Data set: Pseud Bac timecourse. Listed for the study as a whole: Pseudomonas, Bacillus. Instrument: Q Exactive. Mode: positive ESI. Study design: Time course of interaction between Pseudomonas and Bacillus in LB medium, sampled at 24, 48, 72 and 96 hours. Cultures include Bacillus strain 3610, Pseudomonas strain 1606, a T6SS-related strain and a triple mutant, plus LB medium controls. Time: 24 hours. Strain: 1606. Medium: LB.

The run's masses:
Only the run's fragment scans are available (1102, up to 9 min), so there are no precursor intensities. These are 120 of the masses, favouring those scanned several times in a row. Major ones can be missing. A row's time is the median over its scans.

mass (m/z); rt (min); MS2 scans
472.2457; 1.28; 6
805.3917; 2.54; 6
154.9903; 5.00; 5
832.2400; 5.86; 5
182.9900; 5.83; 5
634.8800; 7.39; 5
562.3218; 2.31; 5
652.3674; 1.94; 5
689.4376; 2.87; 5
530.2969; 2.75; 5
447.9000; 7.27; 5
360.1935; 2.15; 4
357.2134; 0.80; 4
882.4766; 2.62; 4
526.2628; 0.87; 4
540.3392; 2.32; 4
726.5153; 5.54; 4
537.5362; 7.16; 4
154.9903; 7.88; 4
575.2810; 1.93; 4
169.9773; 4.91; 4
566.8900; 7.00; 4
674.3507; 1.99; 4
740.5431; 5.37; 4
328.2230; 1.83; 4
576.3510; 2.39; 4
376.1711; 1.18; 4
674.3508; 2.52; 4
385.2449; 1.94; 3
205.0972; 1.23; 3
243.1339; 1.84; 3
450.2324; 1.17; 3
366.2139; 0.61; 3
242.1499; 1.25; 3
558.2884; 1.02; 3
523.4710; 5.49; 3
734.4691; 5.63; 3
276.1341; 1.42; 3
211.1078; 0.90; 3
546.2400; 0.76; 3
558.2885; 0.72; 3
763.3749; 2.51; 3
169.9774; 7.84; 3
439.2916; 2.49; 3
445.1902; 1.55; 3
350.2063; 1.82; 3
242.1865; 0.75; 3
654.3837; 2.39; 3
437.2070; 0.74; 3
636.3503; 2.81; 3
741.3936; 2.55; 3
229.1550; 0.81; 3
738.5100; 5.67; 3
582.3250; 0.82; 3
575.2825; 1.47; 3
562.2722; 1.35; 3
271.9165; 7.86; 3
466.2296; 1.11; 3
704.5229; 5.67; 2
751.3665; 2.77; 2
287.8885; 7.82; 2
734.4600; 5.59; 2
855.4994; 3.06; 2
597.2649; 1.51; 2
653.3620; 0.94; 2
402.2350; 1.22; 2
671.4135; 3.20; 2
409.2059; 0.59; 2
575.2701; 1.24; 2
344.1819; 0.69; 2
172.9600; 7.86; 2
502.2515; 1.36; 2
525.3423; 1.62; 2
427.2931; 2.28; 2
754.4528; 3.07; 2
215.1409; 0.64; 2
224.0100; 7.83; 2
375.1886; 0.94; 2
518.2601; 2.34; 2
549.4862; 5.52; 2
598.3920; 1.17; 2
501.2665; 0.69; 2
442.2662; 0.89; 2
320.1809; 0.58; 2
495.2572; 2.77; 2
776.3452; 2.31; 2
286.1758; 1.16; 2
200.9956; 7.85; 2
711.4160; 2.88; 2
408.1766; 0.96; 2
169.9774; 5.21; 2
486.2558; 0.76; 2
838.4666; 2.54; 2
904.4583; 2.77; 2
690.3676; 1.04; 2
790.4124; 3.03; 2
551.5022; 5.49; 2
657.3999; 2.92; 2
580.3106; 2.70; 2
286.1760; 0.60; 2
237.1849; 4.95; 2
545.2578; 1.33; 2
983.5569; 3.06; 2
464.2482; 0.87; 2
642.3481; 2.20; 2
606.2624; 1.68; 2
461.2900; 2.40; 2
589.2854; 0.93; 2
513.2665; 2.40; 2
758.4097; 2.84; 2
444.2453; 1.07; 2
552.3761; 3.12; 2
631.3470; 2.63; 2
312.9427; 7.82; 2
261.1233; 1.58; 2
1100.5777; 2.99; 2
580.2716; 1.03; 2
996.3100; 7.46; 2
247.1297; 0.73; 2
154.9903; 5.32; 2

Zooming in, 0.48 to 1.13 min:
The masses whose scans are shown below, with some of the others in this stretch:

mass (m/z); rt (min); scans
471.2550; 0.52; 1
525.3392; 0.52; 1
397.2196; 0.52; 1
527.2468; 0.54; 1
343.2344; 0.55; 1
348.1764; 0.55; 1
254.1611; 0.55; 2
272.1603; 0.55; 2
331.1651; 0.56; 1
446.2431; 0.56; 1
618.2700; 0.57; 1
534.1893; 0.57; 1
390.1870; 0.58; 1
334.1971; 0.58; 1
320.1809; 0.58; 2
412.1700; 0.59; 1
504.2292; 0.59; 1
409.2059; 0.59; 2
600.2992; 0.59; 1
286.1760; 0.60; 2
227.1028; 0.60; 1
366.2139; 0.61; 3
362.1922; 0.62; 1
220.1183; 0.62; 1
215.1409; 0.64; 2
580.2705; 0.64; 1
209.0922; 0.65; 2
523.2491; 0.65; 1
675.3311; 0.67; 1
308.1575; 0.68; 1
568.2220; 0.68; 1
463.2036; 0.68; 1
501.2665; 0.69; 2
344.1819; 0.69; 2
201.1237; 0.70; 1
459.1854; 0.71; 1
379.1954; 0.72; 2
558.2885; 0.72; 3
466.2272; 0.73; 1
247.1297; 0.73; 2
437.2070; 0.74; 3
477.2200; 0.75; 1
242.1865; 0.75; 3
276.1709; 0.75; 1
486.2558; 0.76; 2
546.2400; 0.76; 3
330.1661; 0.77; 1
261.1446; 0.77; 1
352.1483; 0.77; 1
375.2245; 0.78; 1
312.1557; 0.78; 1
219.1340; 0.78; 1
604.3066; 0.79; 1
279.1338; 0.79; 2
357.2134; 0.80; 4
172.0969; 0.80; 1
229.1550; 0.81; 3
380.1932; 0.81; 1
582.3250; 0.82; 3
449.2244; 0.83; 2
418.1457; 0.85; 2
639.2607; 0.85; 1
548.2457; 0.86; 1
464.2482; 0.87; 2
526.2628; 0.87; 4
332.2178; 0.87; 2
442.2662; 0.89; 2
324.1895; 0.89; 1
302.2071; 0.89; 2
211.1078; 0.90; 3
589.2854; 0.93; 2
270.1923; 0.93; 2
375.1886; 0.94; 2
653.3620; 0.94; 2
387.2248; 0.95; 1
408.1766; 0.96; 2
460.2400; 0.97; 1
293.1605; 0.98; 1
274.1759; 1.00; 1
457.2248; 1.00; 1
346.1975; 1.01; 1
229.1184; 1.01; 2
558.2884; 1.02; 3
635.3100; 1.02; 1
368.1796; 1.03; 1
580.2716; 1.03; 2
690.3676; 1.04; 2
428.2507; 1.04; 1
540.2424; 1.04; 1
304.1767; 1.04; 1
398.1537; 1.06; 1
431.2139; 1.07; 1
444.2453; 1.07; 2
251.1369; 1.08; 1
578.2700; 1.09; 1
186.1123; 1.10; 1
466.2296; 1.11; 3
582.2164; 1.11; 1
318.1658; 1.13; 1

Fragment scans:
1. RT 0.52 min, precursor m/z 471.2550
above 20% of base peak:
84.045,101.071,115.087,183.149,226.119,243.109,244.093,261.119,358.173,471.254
C20H35N6O7+; most likely C20H34N6O7 as [M+H]+. No structure assigned. Estimated probability 0.96. Class: Polypeptides.
Assigned peaks: 471.254: precursor | 358.173: C14H24N5O6+ | 261.119: C9H17N4O5+ | 244.093: C9H14N3O5+ | 243.109: C9H15N4O4+ | 226.119: C10H16N3O3+ | 183.149: C10H19N2O+ | 115.087: C5H11N2O+ | 101.071: C4H9N2O+ | 84.045: C4H6NO+

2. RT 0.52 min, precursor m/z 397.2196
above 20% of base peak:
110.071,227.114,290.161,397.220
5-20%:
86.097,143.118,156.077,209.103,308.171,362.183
C17H29N6O5+; most likely C17H28N6O5 as [M+H]+. No structure assigned. Estimated probability 1.00. Class: Polypeptides.
Assigned peaks: 397.220: precursor | 362.183: C17H24N5O4+ | 308.171: C14H22N5O3+ | 290.161: C14H20N5O2+ | 227.114: C9H15N4O3+ | 209.103: C9H13N4O2+ | 156.077: C6H10N3O2+ | 143.118: C7H15N2O+ | 110.071: C5H8N3+ | 86.097: C5H12N+
Structure candidates for C17H28N6O5 [M+H]+, most likely first: CC(C)CC(NC(=O)CN)C(=O)NC(Cc1cnc[nH]1)C(=O)NC(C)C(=O)O (in silico) (12%) | CCC(C)C(NC(=O)CN)C(=O)NC(Cc1cnc[nH]1)C(=O)NC(C)C(=O)O (in silico) (10%) | not listed (78%)

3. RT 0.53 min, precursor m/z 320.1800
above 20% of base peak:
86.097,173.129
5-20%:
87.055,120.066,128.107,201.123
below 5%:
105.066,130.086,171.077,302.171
C13H26N3O6+; most likely C13H25N3O6 as [M+H]+. No structure assigned. Estimated probability 0.98. Class: Polypeptides.
Assigned peaks: 201.123: C9H17N2O3+ | 173.129: C8H17N2O2+ | 128.107: C7H14NO+ | 120.066: C4H10NO3+ | 87.055: C3H7N2O+ | 86.097: C5H12N+
Structure candidates for C13H25N3O6 [M+H]+, most likely first: Ser-Ile-Thr, CCC(C)C(NC(=O)C(N)CO)C(=O)NC(C(=O)O)C(C)O (43%) | Ser-Leu-Thr, CC(C)CC(NC(=O)C(N)CO)C(=O)NC(C(=O)O)C(C)O (7%) | not listed (50%)

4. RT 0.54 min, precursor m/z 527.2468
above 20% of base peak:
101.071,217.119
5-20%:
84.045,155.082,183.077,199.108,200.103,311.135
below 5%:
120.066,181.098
C22H35N6O9+; most likely C22H34N6O9 as [M+H]+. No structure assigned. Estimated probability 0.99. Class: Polypeptides.
Assigned peaks: 217.119: C9H17N2O4+ | 200.103: C8H14N3O3+ | 199.108: C9H15N2O3+ | 183.077: C8H11N2O3+ | 155.082: C7H11N2O2+ | 120.066: C4H10NO3+ | 101.071: C4H9N2O+ | 84.045: C4H6NO+
Structure candidates for C22H34N6O9 [M+H]+, most likely first: CC(NC(=O)C1CCC(=O)N1)C(=O)NC(CCC(N)=O)C(=O)N1CCCC1C(=O)NC(C(=O)O)C(C)O (in silico) (18%) | not listed (82%)

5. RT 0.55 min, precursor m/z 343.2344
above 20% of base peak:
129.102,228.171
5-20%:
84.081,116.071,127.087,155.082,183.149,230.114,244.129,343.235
[M+H]+ of C16H30N4O4; a weak lead is Lys-Val-Pro, CC(C)C(NC(=O)C(N)CCCCN)C(=O)N1CCCC1C(=O)O or something close to it. Estimated probability 0.67. Class: Carboxylic acids and derivatives.
Assigned peaks: 343.235: precursor | 244.129: C10H18N3O4+ | 230.114: C9H16N3O4+ | 228.171: C11H22N3O2+ | 183.149: C10H19N2O+ | 155.082: C7H11N2O2+ | 129.102: C6H13N2O+ | 127.087: C6H11N2O+ | 116.071: C5H10NO2+ | 84.081: C5H10N+

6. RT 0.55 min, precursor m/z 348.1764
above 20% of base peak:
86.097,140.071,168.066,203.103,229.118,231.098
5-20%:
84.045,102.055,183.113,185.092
C14H26N3O7+; most likely C14H25N3O7 as [M+H]+. No structure assigned. Estimated probability 0.99.
Assigned peaks: 231.098: C9H15N2O5+ | 229.118: C10H17N2O4+ | 203.103: C8H15N2O4+ | 185.092: C8H13N2O3+ | 183.113: C9H15N2O2+ | 168.066: C8H10NO3+ | 140.071: C7H10NO2+ | 102.055: C4H8NO2+ | 86.097: C5H12N+ | 84.045: C4H6NO+
Structure candidates for C14H25N3O7 [M+H]+, most likely first: Thr-Glu-Val, CC(C)C(NC(=O)C(CCC(=O)O)NC(=O)C(N)C(C)O)C(=O)O (16%) | Ile-Asp-Thr, CCC(C)C(N)C(=O)NC(CC(=O)O)C(=O)NC(C(=O)O)C(C)O (3%) | not listed (81%)

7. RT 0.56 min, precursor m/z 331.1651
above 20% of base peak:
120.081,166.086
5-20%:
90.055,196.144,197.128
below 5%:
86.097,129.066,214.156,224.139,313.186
Ion formula C18H23N2O4+; adduct and structure open. Estimated probability 1.00.
Assigned peaks: 197.128: C10H17N2O2+ | 166.086: C9H12NO2+ | 120.081: C8H10N+ | 90.055: C3H8NO2+ | 86.097: C5H12N+

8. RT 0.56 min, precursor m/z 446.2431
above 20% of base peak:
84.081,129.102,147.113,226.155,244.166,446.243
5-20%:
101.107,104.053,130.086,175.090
C19H36N5O5S+; most likely C19H35N5O5S as [M+H]+. No structure assigned. Estimated probability 0.99.
Assigned peaks: 446.243: precursor | 244.166: C11H22N3O3+ | 226.155: C11H20N3O2+ | 175.090: C7H15N2OS+ | 147.113: C6H15N2O2+ | 130.086: C6H12NO2+ | 129.102: C6H13N2O+ | 104.053: C4H10NS+ | 101.107: C5H13N2+ | 84.081: C5H10N+

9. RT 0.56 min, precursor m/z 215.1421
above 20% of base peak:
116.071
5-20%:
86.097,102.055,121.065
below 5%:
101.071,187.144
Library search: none. No formula scored well. By mass alone: 121.065 C8H9O+.

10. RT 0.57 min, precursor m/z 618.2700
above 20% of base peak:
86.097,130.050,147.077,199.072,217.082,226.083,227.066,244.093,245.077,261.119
C24H40N7O12+; most likely C24H39N7O12 as [M+H]+. No structure assigned. Estimated probability 0.99. Class: Polypeptides.
Assigned peaks: 261.119: C9H17N4O5+ | 245.077: C9H13N2O6+ | 244.093: C9H14N3O5+ | 227.066: C9H11N2O5+ | 226.083: C9H12N3O4+ | 217.082: C8H13N2O5+ | 199.072: C8H11N2O4+ | 147.077: C5H11N2O3+ | 130.050: C5H8NO3+ | 86.097: C5H12N+

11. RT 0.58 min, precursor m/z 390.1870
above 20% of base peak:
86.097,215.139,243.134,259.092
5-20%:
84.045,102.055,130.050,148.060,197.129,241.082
[M+H]+ of C16H27N3O8; a weak lead is Leu-Glu-Glu, CC(C)CC(N)C(=O)NC(CCC(=O)O)C(=O)NC(CCC(=O)O)C(=O)O or something close to it. Estimated probability 0.52. Class: Polypeptides.
Assigned peaks: 259.092: C10H15N2O6+ | 243.134: C11H19N2O4+ | 241.082: C10H13N2O5+ | 215.139: C10H19N2O3+ | 197.129: C10H17N2O2+ | 148.060: C5H10NO4+ | 130.050: C5H8NO3+ | 102.055: C4H8NO2+ | 86.097: C5H12N+ | 84.045: C4H6NO+
Structure candidates for C16H27N3O8 [M+H]+, most likely first: Leu-Glu-Glu, CC(C)CC(N)C(=O)NC(CCC(=O)O)C(=O)NC(CCC(=O)O)C(=O)O (40%) | Ile-Glu-Glu, CCC(C)C(N)C(=O)NC(CCC(=O)O)C(=O)NC(CCC(=O)O)C(=O)O (6%) | not listed (54%)

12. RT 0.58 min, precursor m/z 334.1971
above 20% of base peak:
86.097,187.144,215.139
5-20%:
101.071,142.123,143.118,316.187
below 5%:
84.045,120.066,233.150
C14H28N3O6+; most likely C14H27N3O6 as [M+H]+. No structure assigned. Estimated probability 1.00. Class: Polypeptides.
Assigned peaks: 316.187: C14H26N3O5+ | 215.139: C10H19N2O3+ | 187.144: C9H19N2O2+ | 143.118: C7H15N2O+ | 142.123: C8H16NO+ | 101.071: C4H9N2O+ | 86.097: C5H12N+
Structure candidates for C14H27N3O6 [M+H]+, most likely first: Thr-Leu-Thr, CC(C)CC(NC(=O)C(N)C(C)O)C(=O)NC(C(=O)O)C(C)O (19%) | Thr-Ile-Thr, CCC(C)C(NC(=O)C(N)C(C)O)C(=O)NC(C(=O)O)C(C)O (11%) | not listed (70%)

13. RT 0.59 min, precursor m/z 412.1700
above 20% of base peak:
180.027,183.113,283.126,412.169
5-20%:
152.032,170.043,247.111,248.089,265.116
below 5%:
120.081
Appears at about the same time as scan 11, and together they fit one molecule, C16H27N3O8, as [M+H]+ there and [M+Na]+ here. Without that clue: Ion formula C18H26N3O8+; adduct and structure open. Possibly formed in the source. Estimated probability 0.92.
Assigned peaks: 412.169: precursor | 247.111: C16H13N3+• | 183.113: C9H15N2O2+ | 120.081: C8H10N+

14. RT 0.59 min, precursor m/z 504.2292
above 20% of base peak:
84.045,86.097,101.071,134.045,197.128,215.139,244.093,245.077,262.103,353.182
C20H34N5O10+; most likely C20H33N5O10 as [M+H]+. No structure assigned. Estimated probability 1.00. Class: Polypeptides.
Assigned peaks: 262.103: C9H16N3O6+ | 245.077: C9H13N2O6+ | 244.093: C9H14N3O5+ | 215.139: C10H19N2O3+ | 197.128: C10H17N2O2+ | 134.045: C4H8NO4+ | 101.071: C4H9N2O+ | 86.097: C5H12N+ | 84.045: C4H6NO+
Structure candidates for C20H33N5O10 [M+H]+, most likely first: CC(C)CC(NC(=O)C(N)CCC(=O)O)C(=O)NC(CCC(N)=O)C(=O)NC(CC(=O)O)C(=O)O (in silico) (12%) | not listed (88%)

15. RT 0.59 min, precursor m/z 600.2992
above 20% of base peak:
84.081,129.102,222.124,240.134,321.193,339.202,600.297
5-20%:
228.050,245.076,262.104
C25H42N7O10+; most likely C25H41N7O10 as [M+H]+. No structure assigned. Estimated probability 0.98. Class: Peptidomimetics.
Assigned peaks: 600.297: precursor | 321.193: C16H25N4O3+ | 245.076: C7H11N5O5+• | 240.134: C11H18N3O3+ | 228.050: C9H10NO6+ | 222.124: C11H16N3O2+ | 129.102: C6H13N2O+ | 84.081: C5H10N+
Structure candidates for C25H41N7O10 [M+H]+, most likely first: CC(C)C(NC(=O)C(CCCCN)NC(=O)C1CCC(=O)N1)C(=O)NC(CC(N)=O)C(=O)NC(CCC(=O)O)C(=O)O (in silico) (13%) | not listed (87%)

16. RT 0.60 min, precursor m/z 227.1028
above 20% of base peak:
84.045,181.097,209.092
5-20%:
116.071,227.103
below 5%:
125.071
Ion formula C10H15N2O4+; adduct and structure open. Estimated probability 1.00. Class: Carboxylic acids and derivatives. Possibly formed in the source.
Assigned peaks: 227.103: precursor | 209.092: C10H13N2O3+ | 181.097: C9H13N2O2+ | 116.071: C5H10NO2+ | 84.045: C4H6NO+

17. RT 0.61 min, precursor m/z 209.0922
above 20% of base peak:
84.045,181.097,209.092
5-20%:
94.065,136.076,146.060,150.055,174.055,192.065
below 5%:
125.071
Ion formula C10H13N2O3+; adduct and structure open. Estimated probability 1.00.
Assigned peaks: 209.092: precursor | 192.065: C10H10NO3+ | 181.097: C9H13N2O2+ | 174.055: C10H8NO2+ | 150.055: C8H8NO2+ | 146.060: C9H8NO+ | 136.076: C8H10NO+ | 125.071: C6H9N2O+ | 94.065: C6H8N+ | 84.045: C4H6NO+

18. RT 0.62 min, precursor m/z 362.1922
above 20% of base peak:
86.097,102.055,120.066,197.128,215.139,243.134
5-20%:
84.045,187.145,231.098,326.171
C15H28N3O7+; most likely C15H27N3O7 as [M+H]+. No structure assigned. Estimated probability 0.98. Class: Polypeptides.
Assigned peaks: 326.171: C15H24N3O5+ | 243.134: C11H19N2O4+ | 231.098: C9H15N2O5+ | 215.139: C10H19N2O3+ | 197.128: C10H17N2O2+ | 187.145: C9H19N2O2+ | 120.066: C4H10NO3+ | 102.055: C4H8NO2+ | 86.097: C5H12N+ | 84.045: C4H6NO+
Structure candidates for C15H27N3O7 [M+H]+, most likely first: Ile-Glu-Thr, CCC(C)C(N)C(=O)NC(CCC(=O)O)C(=O)NC(C(=O)O)C(C)O (25%) | Leu-Glu-Thr, CC(C)CC(N)C(=O)NC(CCC(=O)O)C(=O)NC(C(=O)O)C(C)O (5%) | not listed (70%)

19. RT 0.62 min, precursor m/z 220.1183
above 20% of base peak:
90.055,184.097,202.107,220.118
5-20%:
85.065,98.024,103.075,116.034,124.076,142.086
C9H17NO5, seen as [M+H]+. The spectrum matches pantothenic acid, CC(C)(CO)C(O)C(=O)NCCC(=O)O (MSI level 2). (Organic oxygen compounds > Organooxygen compounds).
Assigned peaks: 220.118: precursor | 202.107: C9H16NO4+ | 184.097: C9H14NO3+ | 142.086: C7H12NO2+ | 124.076: C7H10NO+ | 116.034: C4H6NO3+ (piece *C(=O)NCCC(=O)O) | 103.075: C5H11O2+ (piece *C(O)C(C)(C)CO) | 98.024: C4H4NO2+ | 90.055: C3H8NO2+ | 85.065: C5H9O+

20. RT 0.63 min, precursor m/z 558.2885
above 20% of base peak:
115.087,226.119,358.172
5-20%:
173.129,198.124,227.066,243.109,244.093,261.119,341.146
C23H40N7O9+; most likely C23H39N7O9 as [M+H]+. No structure assigned. Estimated probability 1.00. Class: Polypeptides.
Assigned peaks: 358.172: C14H24N5O6+ | 341.146: C14H21N4O6+ | 261.119: C9H17N4O5+ | 244.093: C9H14N3O5+ | 243.109: C9H15N4O4+ | 227.066: C9H11N2O5+ | 226.119: C10H16N3O3+ | 198.124: C9H16N3O2+ | 173.129: C8H17N2O2+ | 115.087: C5H11N2O+
Structure candidates for C23H39N7O9 [M+H]+, most likely first: CC(C)CC(NC(=O)C(N)CO)C(=O)N1CCCC1C(=O)NC(CCC(N)=O)C(=O)NC(CC(N)=O)C(=O)O (16%) | CCC(C)C(NC(=O)C(N)CO)C(=O)N1CCCC1C(=O)NC(CCC(N)=O)C(=O)NC(CC(N)=O)C(=O)O (in silico) (9%) | not listed (75%)

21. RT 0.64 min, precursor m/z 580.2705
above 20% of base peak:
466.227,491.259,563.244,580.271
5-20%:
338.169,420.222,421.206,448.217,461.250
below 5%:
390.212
Appears at about the same time as scan 20, and the two masses fit one molecule, C23H39N7O9, as [M+H]+ there and [M+Na]+ here. [M+Na]+ of C23H39N7O9; a weak lead is CC(C)CC(NC(=O)C(N)CO)C(=O)N1CCCC1C(=O)NC(CCC(N)=O)C(=O)NC(CC(N)=O)C(=O)O or something close to it. Estimated probability 0.52. Class: Polypeptides.
Assigned peaks: 580.271: precursor | 563.244: C23H36N6NaO9+ | 491.259: C21H36N6NaO6+ | 421.206: C18H30N4NaO6+
Structure candidates for C23H39N7O9 [M+Na]+, most likely first: CC(C)CC(NC(=O)C(N)CO)C(=O)N1CCCC1C(=O)NC(CCC(N)=O)C(=O)NC(CC(N)=O)C(=O)O (23%) | not listed (77%)

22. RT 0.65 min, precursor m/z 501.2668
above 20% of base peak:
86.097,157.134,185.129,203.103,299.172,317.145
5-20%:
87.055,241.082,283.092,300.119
C21H37N6O8+; most likely C21H36N6O8 as [M+H]+. No structure assigned. Estimated probability 1.00. Class: Polypeptides.
Assigned peaks: 317.145: C12H21N4O6+ | 300.119: C12H18N3O6+ | 299.172: C13H23N4O4+ | 283.092: C12H15N2O6+ | 241.082: C10H13N2O5+ | 203.103: C8H15N2O4+ | 185.129: C9H17N2O2+ | 157.134: C8H17N2O+ | 87.055: C3H7N2O+ | 86.097: C5H12N+

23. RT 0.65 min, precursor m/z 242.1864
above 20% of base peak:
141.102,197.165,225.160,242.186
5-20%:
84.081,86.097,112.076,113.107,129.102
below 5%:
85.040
C12H24N3O2+; most likely C12H23N3O2 as [M+H]+. No structure assigned. Estimated probability 0.74.
Assigned peaks: 242.186: precursor | 225.160: C12H21N2O2+ | 197.165: C11H21N2O+ | 141.102: C7H13N2O+ | 129.102: C6H13N2O+ | 113.107: C6H13N2+ | 112.076: C6H10NO+ | 86.097: C5H12N+ | 85.040: C3H5N2O+ | 84.081: C5H10N+
Structure candidates for C12H23N3O2 [M+H]+, most likely first: 3-(4-aminobutyl)-6-(2-methylpropyl)piperazine-2,5-dione, CC(C)CC1NC(=O)C(CCCCN)NC1=O (40%) | 3-(4-aminobutyl)-6-[(2S)-butan-2-yl]piperazine-2,5-dione, CCC(C)C1NC(=O)C(CCCCN)NC1=O (in silico) (10%) | not listed (50%)

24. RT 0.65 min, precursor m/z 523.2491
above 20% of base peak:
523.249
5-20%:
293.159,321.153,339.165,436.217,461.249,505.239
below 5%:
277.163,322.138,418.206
Appears at about the same time as scan 22, and together they fit one molecule, C21H36N6O8, as [M+H]+ there and [M+Na]+ here. So this ion is probably C21H36N6NaO8+.
Assigned peaks: 523.249: precursor | 505.239: C21H34N6NaO7+ | 461.249: C20H34N6NaO5+ | 436.217: C18H31N5NaO6+ | 418.206: C18H29N5NaO5+ | 339.165: C13H24N4NaO5+ | 322.138: C13H21N3NaO5+ | 277.163: C12H22N4NaO2+

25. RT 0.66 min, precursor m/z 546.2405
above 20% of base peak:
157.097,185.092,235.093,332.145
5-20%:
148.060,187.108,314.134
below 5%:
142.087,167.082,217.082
C22H36N5O11+; most likely C22H35N5O11 as [M+H]+. No structure assigned. Estimated probability 0.98. Class: Polypeptides.
Assigned peaks: 332.145: C13H22N3O7+ | 314.134: C13H20N3O6+ | 235.093: C8H15N2O6+ | 217.082: C8H13N2O5+ | 187.108: C8H15N2O3+ | 185.092: C8H13N2O3+ | 157.097: C7H13N2O2+ | 148.060: C5H10NO4+
Structure candidates for C22H35N5O11 [M+H]+, most likely first: CC(C)C(NC(=O)C(N)CC(=O)O)C(=O)N1CCCC1C(=O)NC(CO)C(=O)NC(CCC(=O)O)C(=O)O (in silico) (22%) | not listed (78%)

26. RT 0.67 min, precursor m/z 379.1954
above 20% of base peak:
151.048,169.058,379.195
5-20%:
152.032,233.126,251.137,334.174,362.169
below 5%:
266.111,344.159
C16H28N4NaO5+; most likely C16H28N4O5 as [M+Na]+. No structure assigned. Estimated probability 1.00.
Assigned peaks: 379.195: precursor | 362.169: C16H25N3NaO5+ | 334.174: C15H25N3NaO4+ | 266.111: C10H17N3NaO4+ | 251.137: C11H20N2NaO3+ | 233.126: C11H18N2NaO2+ | 169.058: C5H10N2NaO3+ | 152.032: C5H7NNaO3+ | 151.048: C5H8N2NaO2+

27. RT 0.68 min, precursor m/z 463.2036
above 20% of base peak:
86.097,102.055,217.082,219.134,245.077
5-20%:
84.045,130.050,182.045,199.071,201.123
C18H31N4O10+; most likely C18H30N4O10 as [M+H]+. No structure assigned. Estimated probability 1.00. Class: Polypeptides.
Assigned peaks: 245.077: C9H13N2O6+ | 219.134: C9H19N2O4+ | 217.082: C8H13N2O5+ | 201.123: C9H17N2O3+ | 199.071: C8H11N2O4+ | 182.045: C8H8NO4+ | 130.050: C5H8NO3+ | 102.055: C4H8NO2+ | 86.097: C5H12N+ | 84.045: C4H6NO+
Structure candidates for C18H30N4O10 [M+H]+, most likely first: CC(C)CC(NC(=O)C(CCC(=O)O)NC(=O)C(N)CC(=O)O)C(=O)NC(CO)C(=O)O (in silico) (6%) | CCC(C)C(NC(=O)C(CCC(=O)O)NC(=O)C(N)CC(=O)O)C(=O)NC(CO)C(=O)O (in silico) (4%) | not listed (90%)

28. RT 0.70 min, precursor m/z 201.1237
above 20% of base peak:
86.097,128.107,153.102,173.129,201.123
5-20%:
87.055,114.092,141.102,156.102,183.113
Ion formula C9H17N2O3+; adduct and structure open. Estimated probability 1.00. Class: Carboxylic acids and derivatives.
Assigned peaks: 201.123: precursor | 183.113: C9H15N2O2+ | 173.129: C8H17N2O2+ | 156.102: C8H14NO2+ | 153.102: C8H13N2O+ | 141.102: C7H13N2O+ | 128.107: C7H14NO+ | 114.092: C6H12NO+ | 87.055: C3H7N2O+ | 86.097: C5H12N+

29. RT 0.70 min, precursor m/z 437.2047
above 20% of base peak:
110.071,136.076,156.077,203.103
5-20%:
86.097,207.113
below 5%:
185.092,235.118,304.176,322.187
C20H29N4O7+; most likely C20H28N4O7 as [M+H]+. No structure assigned. Estimated probability 0.94. Class: Polypeptides.
Assigned peaks: 207.113: C11H15N2O2+ | 203.103: C8H15N2O4+ | 156.077: C6H10N3O2+ | 136.076: C8H10NO+ | 110.071: C5H8N3+ | 86.097: C5H12N+
Structure candidates for C20H28N4O7 [M+H]+, most likely first: CC(NC(=O)C(N)Cc1ccc(O)cc1)C(=O)N1CCCC1C(=O)NC(CO)C(=O)O (in silico) (14%) | CC(N)C(=O)NC(Cc1ccc(O)cc1)C(=O)N1CCCC1C(=O)NC(CO)C(=O)O (in silico) (3%) | not listed (83%)

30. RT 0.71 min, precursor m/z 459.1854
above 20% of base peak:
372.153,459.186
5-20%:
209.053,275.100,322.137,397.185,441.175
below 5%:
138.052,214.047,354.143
C20H28N4NaO7+; most likely C20H28N4O7 as [M+Na]+. No structure assigned. Estimated probability 0.99. Class: Polypeptides.
Assigned peaks: 459.186: precursor | 441.175: C20H26N4NaO6+ | 397.185: C19H26N4NaO4+ | 372.153: C17H23N3NaO5+ | 354.143: C17H21N3NaO4+ | 322.137: C13H21N3NaO5+ | 275.100: C12H16N2NaO4+ | 214.047: C10H9NNaO3+ | 209.053: C7H10N2NaO4+ | 138.052: C5H9NNaO2+

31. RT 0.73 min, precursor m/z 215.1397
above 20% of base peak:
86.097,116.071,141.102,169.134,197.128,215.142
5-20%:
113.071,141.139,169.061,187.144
Ion formula C10H19N2O3+; adduct and structure open. Possibly formed in the source. Estimated probability 1.00.
Assigned peaks: 197.128: C10H17N2O2+ | 187.144: C9H19N2O2+ | 169.134: C9H17N2O+ | 141.139: C8H17N2+ | 141.102: C7H13N2O+ | 116.071: C5H10NO2+ | 113.071: C5H9N2O+ | 86.097: C5H12N+

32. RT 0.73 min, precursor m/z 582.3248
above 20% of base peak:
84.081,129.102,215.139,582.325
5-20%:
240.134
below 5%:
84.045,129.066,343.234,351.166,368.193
Ion formula C26H44N7O8+; adduct and structure open. Estimated probability 0.99. Class: Polypeptides.
Assigned peaks: 582.325: precursor | 240.134: C11H18N3O3+ | 215.139: C10H19N2O3+ | 129.102: C6H13N2O+ | 129.066: C5H9N2O2+ | 84.081: C5H10N+ | 84.045: C4H6NO+

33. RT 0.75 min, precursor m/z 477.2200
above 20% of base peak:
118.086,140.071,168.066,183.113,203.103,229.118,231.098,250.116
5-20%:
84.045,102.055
C19H33N4O10+; most likely C19H32N4O10 as [M+H]+. No structure assigned. Estimated probability 0.98. Class: Polypeptides.
Assigned peaks: 231.098: C9H15N2O5+ | 229.118: C10H17N2O4+ | 203.103: C8H15N2O4+ | 183.113: C9H15N2O2+ | 168.066: C8H10NO3+ | 140.071: C7H10NO2+ | 118.086: C5H12NO2+ | 102.055: C4H8NO2+ | 84.045: C4H6NO+
Structure candidates for C19H32N4O10 [M+H]+, most likely first: CC(C)C(NC(=O)C(CCC(=O)O)NC(=O)C(CCC(=O)O)NC(=O)C(N)C(C)O)C(=O)O (in silico) (16%) | not listed (84%)

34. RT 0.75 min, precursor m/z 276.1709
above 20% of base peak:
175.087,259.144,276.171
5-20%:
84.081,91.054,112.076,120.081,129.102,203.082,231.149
Ion formula C15H22N3O2+; adduct and structure open. Estimated probability 1.00. Class: Carboxylic acids and derivatives.
Assigned peaks: 276.171: precursor | 259.144: C15H19N2O2+ | 231.149: C14H19N2O+ | 203.082: C11H11N2O2+ | 175.087: C10H11N2O+ | 129.102: C6H13N2O+ | 120.081: C8H10N+ | 112.076: C6H10NO+ | 91.054: C7H7+ | 84.081: C5H10N+
Structure candidates for C15H21N3O2 [M+H]+, most likely first: 3-(4-aminobutyl)-6-benzylpiperazine-2,5-dione, NCCCCC1NC(=O)C(Cc2ccccc2)NC1=O (41%) | not listed (59%)

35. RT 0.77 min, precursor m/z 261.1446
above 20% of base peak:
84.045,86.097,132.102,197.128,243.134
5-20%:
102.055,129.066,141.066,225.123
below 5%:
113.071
C11H21N2O5+; most likely C11H20N2O5 as [M+H]+. No structure assigned. Estimated probability 0.98. Class: Carboxylic acids and derivatives.
Assigned peaks: 243.134: C11H19N2O4+ | 225.123: C11H17N2O3+ | 197.128: C10H17N2O2+ | 141.066: C6H9N2O2+ | 132.102: C6H14NO2+ | 129.066: C5H9N2O2+ | 102.055: C4H8NO2+ | 86.097: C5H12N+ | 84.045: C4H6NO+
Structure candidates for C11H20N2O5 [M+H]+, most likely first: Glu-Leu, CC(C)CC(NC(=O)C(N)CCC(=O)O)C(=O)O (50%) | glutamylisoleucine, CCC(C)C(NC(=O)C(N)CCC(=O)O)C(=O)O (4%) | not listed (46%)

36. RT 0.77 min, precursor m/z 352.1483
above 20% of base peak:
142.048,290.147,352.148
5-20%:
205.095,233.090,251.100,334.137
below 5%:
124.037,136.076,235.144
C14H23N3NaO6+; most likely C14H23N3O6 as [M+Na]+. No structure assigned. Estimated probability 0.95.
Assigned peaks: 352.148: precursor | 334.137: C14H21N3NaO5+ | 290.147: C13H21N3NaO3+ | 251.100: C10H16N2NaO4+ | 235.144: C13H19N2O2+ | 233.090: C10H14N2NaO3+ | 205.095: C9H14N2NaO2+ | 142.048: C4H9NNaO3+ | 136.076: C8H10NO+ | 124.037: C4H7NNaO2+

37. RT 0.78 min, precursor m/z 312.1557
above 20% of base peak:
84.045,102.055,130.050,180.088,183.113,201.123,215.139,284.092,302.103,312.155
Ion formula C14H22N3O5+; adduct and structure open. Another ion of the same compound would help confirm this. Estimated probability 0.96.
Assigned peaks: 312.155: precursor | 215.139: C10H19N2O3+ | 201.123: C9H17N2O3+ | 183.113: C9H15N2O2+ | 130.050: C5H8NO3+ | 102.055: C4H8NO2+ | 84.045: C4H6NO+

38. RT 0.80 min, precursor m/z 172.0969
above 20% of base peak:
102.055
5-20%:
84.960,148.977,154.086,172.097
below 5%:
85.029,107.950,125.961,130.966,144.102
C8H14NO3+; most likely C8H13NO3 as [M+H]+. No structure assigned. Estimated probability 0.86. Class: Carboxylic acids and derivatives.
Assigned peaks: 172.097: precursor | 154.086: C8H12NO2+ | 144.102: C7H14NO2+ | 102.055: C4H8NO2+
Structure candidates for C8H13NO3 [M+H]+, most likely first: C4-homoserine lactone, CCCC(=O)NC1CCOC1=O (27%) | not listed (73%)

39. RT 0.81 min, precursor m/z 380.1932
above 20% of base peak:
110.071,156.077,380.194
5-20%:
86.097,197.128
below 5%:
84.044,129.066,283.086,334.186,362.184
Best ion formula, uncertain: C17H26N5O5+. Estimated probability 0.84.
Assigned peaks: 380.194: precursor | 197.128: C10H17N2O2+ | 156.077: C6H10N3O2+ | 110.071: C5H8N3+ | 86.097: C5H12N+

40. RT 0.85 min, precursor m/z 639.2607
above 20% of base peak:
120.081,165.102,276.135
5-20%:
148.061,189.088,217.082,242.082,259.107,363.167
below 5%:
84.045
[M+H]+ of C27H38N6O12; a weak lead is NC(=O)CCC(NC(=O)C(N)Cc1ccccc1)C(=O)NC(CO)C(=O)NC(CCC(=O)O)C(=O)NC(CCC(=O)O)C(=O)O or something close to it. Estimated probability 0.69.
Assigned peaks: 363.167: C17H23N4O5+ | 276.135: C14H18N3O3+ | 259.107: C14H15N2O3+ | 242.082: C14H12NO3+ | 217.082: C8H13N2O5+ | 165.102: C9H13N2O+ | 148.061: C5H10NO4+ | 120.081: C8H10N+

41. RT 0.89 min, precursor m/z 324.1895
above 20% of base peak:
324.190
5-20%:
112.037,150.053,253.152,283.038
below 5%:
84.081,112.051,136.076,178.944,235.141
C14H27N3NaO4+; most likely C14H27N3O4 as [M+Na]+. No structure assigned. Another ion of the same compound would help confirm this. Estimated probability 0.90.
Assigned peaks: 324.190: precursor | 253.152: C11H22N2NaO3+ | 150.053: C6H9NNaO2+ | 136.076: C8H10NO+ | 112.051: C4H6N3O+ | 112.037: C3H7NNaO2+ | 84.081: C5H10N+

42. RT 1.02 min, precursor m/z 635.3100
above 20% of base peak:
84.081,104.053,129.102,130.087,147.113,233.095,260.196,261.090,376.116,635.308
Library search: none. No formula scored well. By mass alone: 147.113 C6H15N2O2+, 130.087 C6H12NO2+, 129.102 C6H13N2O+, 84.081 C5H10N+.

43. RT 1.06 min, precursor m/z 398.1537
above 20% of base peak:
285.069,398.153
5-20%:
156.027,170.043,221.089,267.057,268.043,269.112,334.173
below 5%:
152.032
[M+Na]+ of C15H25N3O8; a weak lead is Asp-Ile-Glu, CCC(C)C(NC(=O)C(N)CC(=O)O)C(=O)NC(CCC(=O)O)C(=O)O or something close to it. Estimated probability 0.51. Class: Polypeptides.
Assigned peaks: 398.153: precursor | 285.069: C9H14N2NaO7+ | 269.112: C10H18N2NaO5+ | 268.043: C9H11NNaO7+ | 221.089: C9H14N2NaO3+ | 170.043: C5H9NNaO4+ | 156.027: C4H7NNaO4+ | 152.032: C5H7NNaO3+

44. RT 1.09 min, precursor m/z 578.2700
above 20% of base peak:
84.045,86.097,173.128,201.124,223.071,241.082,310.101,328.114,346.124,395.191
C23H40N5O12+; most likely C23H39N5O12 as [M+H]+. No structure assigned. Estimated probability 0.89.
Assigned peaks: 346.124: C13H20N3O8+ | 328.114: C13H18N3O7+ | 241.082: C10H13N2O5+ | 223.071: C10H11N2O4+ | 201.124: C9H17N2O3+ | 173.128: C8H17N2O2+ | 86.097: C5H12N+ | 84.045: C4H6NO+
Structure candidates for C23H39N5O12 [M+H]+, most likely first: CCC(C)C(NC(=O)C(CO)NC(=O)C(CCC(=O)O)NC(=O)C(N)CCC(=O)O)C(=O)NC(C(=O)O)C(C)O (in silico) (10%) | not listed (90%)

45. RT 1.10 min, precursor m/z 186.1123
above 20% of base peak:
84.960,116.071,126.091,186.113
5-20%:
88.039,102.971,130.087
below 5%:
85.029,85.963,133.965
Best ion formula, uncertain: C9H16NO3+. Estimated probability 0.80.
Assigned peaks: 186.113: precursor | 130.087: C6H12NO2+ | 126.091: C7H12NO+ | 116.071: C5H10NO2+ | 88.039: C3H6NO2+

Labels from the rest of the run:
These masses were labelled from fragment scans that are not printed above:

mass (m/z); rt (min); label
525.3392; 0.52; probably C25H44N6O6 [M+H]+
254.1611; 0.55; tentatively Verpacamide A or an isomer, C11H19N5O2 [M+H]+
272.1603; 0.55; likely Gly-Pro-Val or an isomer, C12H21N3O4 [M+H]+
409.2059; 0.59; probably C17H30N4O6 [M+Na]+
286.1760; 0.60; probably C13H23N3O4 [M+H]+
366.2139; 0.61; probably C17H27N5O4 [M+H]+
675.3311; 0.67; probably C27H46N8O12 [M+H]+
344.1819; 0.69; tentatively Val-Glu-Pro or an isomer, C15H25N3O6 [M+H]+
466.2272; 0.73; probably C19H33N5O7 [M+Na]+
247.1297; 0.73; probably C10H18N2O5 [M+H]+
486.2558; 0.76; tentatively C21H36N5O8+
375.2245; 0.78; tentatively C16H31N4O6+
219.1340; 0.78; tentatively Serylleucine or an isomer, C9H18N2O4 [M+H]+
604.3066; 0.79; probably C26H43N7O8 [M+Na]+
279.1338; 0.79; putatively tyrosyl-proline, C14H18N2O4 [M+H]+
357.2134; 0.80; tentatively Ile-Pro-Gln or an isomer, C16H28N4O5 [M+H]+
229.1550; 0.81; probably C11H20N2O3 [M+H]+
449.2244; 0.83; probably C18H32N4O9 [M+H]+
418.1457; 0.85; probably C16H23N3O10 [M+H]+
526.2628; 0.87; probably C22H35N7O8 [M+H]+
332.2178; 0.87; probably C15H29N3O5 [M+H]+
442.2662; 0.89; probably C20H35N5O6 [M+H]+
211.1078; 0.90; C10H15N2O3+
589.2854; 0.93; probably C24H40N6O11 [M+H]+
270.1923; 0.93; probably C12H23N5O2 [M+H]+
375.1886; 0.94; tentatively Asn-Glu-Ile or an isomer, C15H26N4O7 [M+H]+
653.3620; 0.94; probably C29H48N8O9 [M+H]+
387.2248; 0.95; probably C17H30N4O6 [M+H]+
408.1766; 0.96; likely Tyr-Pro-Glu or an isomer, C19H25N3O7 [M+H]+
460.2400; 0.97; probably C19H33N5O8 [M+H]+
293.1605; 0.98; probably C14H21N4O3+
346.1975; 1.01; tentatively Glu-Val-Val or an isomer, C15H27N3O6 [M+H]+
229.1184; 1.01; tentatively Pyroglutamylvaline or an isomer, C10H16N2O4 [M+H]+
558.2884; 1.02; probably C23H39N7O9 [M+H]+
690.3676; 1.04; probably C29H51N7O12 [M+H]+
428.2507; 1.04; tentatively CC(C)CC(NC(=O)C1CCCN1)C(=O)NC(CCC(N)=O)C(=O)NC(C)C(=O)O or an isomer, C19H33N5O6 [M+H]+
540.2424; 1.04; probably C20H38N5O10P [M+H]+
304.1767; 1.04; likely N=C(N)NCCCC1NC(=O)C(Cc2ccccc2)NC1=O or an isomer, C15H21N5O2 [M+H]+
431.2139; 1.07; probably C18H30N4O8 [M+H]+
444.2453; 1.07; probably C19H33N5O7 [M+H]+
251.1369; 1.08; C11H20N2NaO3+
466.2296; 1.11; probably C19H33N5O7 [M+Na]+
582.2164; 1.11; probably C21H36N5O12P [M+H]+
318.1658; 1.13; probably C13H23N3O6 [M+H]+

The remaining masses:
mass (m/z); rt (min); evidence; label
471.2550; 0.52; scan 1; probably C20H34N6O7 [M+H]+
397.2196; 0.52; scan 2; probably C17H28N6O5 [M+H]+
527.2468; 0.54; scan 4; probably C22H34N6O9 [M+H]+
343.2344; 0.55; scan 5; tentatively Lys-Val-Pro or an isomer, C16H30N4O4 [M+H]+
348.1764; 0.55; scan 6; probably C14H25N3O7 [M+H]+
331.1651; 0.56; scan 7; C18H23N2O4+
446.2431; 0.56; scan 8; probably C19H35N5O5S [M+H]+
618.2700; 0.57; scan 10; probably C24H39N7O12 [M+H]+
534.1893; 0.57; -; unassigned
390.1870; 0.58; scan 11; tentatively Leu-Glu-Glu or an isomer, C16H27N3O8 [M+H]+
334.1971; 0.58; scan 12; probably C14H27N3O6 [M+H]+
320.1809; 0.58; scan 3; probably C13H25N3O6 [M+H]+
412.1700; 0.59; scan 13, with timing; probably C18H26N3O8+, though it may just be [M+Na]+ of the molecule that gives 390.1870 (tentatively Leu-Glu-Glu or an isomer)
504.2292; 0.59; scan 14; probably C20H33N5O10 [M+H]+
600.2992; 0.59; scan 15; probably C25H41N7O10 [M+H]+
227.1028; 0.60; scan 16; C10H15N2O4+
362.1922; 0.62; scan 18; probably C15H27N3O7 [M+H]+
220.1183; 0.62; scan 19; putatively pantothenic acid, C9H17NO5 [M+H]+
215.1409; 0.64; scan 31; C10H19N2O3+
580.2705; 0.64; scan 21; tentatively CC(C)CC(NC(=O)C(N)CO)C(=O)N1CCCC1C(=O)NC(CCC(N)=O)C(=O)NC(CC(N)=O)C(=O)O or an isomer, C23H39N7O9 [M+Na]+
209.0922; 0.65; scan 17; C10H13N2O3+
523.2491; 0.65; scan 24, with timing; probably [M+Na]+ of the molecule that gives 501.2665 (C21H36N6O8)
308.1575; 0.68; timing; probably [M+Na]+ of the molecule that gives 286.1760 (C13H23N3O4)
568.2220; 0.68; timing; probably [M+Na]+ of the molecule that gives 546.2400 (C22H35N5O11)
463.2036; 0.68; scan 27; probably C18H30N4O10 [M+H]+
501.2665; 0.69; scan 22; probably C21H36N6O8 [M+H]+
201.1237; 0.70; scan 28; C9H17N2O3+
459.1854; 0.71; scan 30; probably C20H28N4O7 [M+Na]+
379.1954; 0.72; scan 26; probably C16H28N4O5 [M+Na]+
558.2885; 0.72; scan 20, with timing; probably [M+H]+ of the molecule that gives 580.2705 (C23H39N7O9)
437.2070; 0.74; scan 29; probably C20H28N4O7 [M+H]+
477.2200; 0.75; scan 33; probably C19H32N4O10 [M+H]+
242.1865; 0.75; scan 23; probably C12H23N3O2 [M+H]+
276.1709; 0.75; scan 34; C15H22N3O2+
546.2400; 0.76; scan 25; probably C22H35N5O11 [M+H]+
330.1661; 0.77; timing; probably [M+H]+ of the molecule that gives 352.1483 (C14H23N3O6)
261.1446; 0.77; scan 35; probably C11H20N2O5 [M+H]+
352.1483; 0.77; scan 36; probably C14H23N3O6 [M+Na]+
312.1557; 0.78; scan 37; probably C14H22N3O5+
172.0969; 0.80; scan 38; probably C8H13NO3 [M+H]+
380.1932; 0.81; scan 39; tentatively C17H26N5O5+
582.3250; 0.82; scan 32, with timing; probably [M+H]+ of the molecule that gives 604.3066 (C26H43N7O8)
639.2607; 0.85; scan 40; tentatively NC(=O)CCC(NC(=O)C(N)Cc1ccccc1)C(=O)NC(CO)C(=O)NC(CCC(=O)O)C(=O)NC(CCC(=O)O)C(=O)O or an isomer, C27H38N6O12 [M+H]+
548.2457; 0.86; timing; probably [M+Na]+ of the molecule that gives 526.2628 (C22H35N7O8)
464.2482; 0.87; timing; probably [M+Na]+ of the molecule that gives 442.2662 (C20H35N5O6)
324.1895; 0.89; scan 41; probably C14H27N3O4 [M+Na]+
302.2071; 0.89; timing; probably [M+H]+ of the molecule that gives 324.1895 (C14H27N3O4)
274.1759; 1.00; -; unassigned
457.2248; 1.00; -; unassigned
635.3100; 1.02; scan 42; unassigned
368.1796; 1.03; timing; probably [M+Na]+ of the molecule that gives 346.1975 (tentatively Glu-Val-Val or an isomer)
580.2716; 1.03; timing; probably [M+Na]+ of the molecule that gives 558.2884 (C23H39N7O9)
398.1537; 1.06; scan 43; tentatively Asp-Ile-Glu or an isomer, C15H25N3O8 [M+Na]+
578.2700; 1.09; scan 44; probably C23H39N5O12 [M+H]+
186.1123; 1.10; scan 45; tentatively C9H16NO3+

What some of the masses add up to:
- At 0.60 min, 2 masses probably come from one molecule, C13H23N3O4: 286.1760 [M+H]+ and 308.1575 [M+Na]+.
- At 0.64 min, 2 masses probably come from one molecule, tentatively CC(C)CC(NC(=O)C(N)CO)C(=O)N1CCCC1C(=O)NC(CCC(N)=O)C(=O)NC(CC(N)=O)C(=O)O or an isomer (C23H39N7O9): 580.2705 [M+Na]+ and 558.2885 [M+H]+.
- At 0.69 min, 2 masses probably come from one molecule, C21H36N6O8: 501.2665 [M+H]+ and 523.2491 [M+Na]+.
- At 0.76 min, 2 masses probably come from one molecule, C22H35N5O11: 546.2400 [M+H]+ and 568.2220 [M+Na]+.
- At 0.77 min, 2 masses probably come from one molecule, C14H23N3O6: 352.1483 [M+Na]+ and 330.1661 [M+H]+.
- At 0.79 min, 2 masses probably come from one molecule, C26H43N7O8: 604.3066 [M+Na]+ and 582.3250 [M+H]+.
- At 0.87 min, 2 masses probably come from one molecule, C22H35N7O8: 526.2628 [M+H]+ and 548.2457 [M+Na]+.
- At 0.89 min, 2 masses probably come from one molecule, C20H35N5O6: 442.2662 [M+H]+ and 464.2482 [M+Na]+.
- At 0.89 min, 2 masses probably come from one molecule, C14H27N3O4: 324.1895 [M+Na]+ and 302.2071 [M+H]+.
- At 1.01 min, 2 masses probably come from one molecule, tentatively Glu-Val-Val or an isomer (C15H27N3O6): 346.1975 [M+H]+ and 368.1796 [M+Na]+.
- At 1.02 min, 2 masses probably come from one molecule, C23H39N7O9: 558.2884 [M+H]+ and 580.2716 [M+Na]+.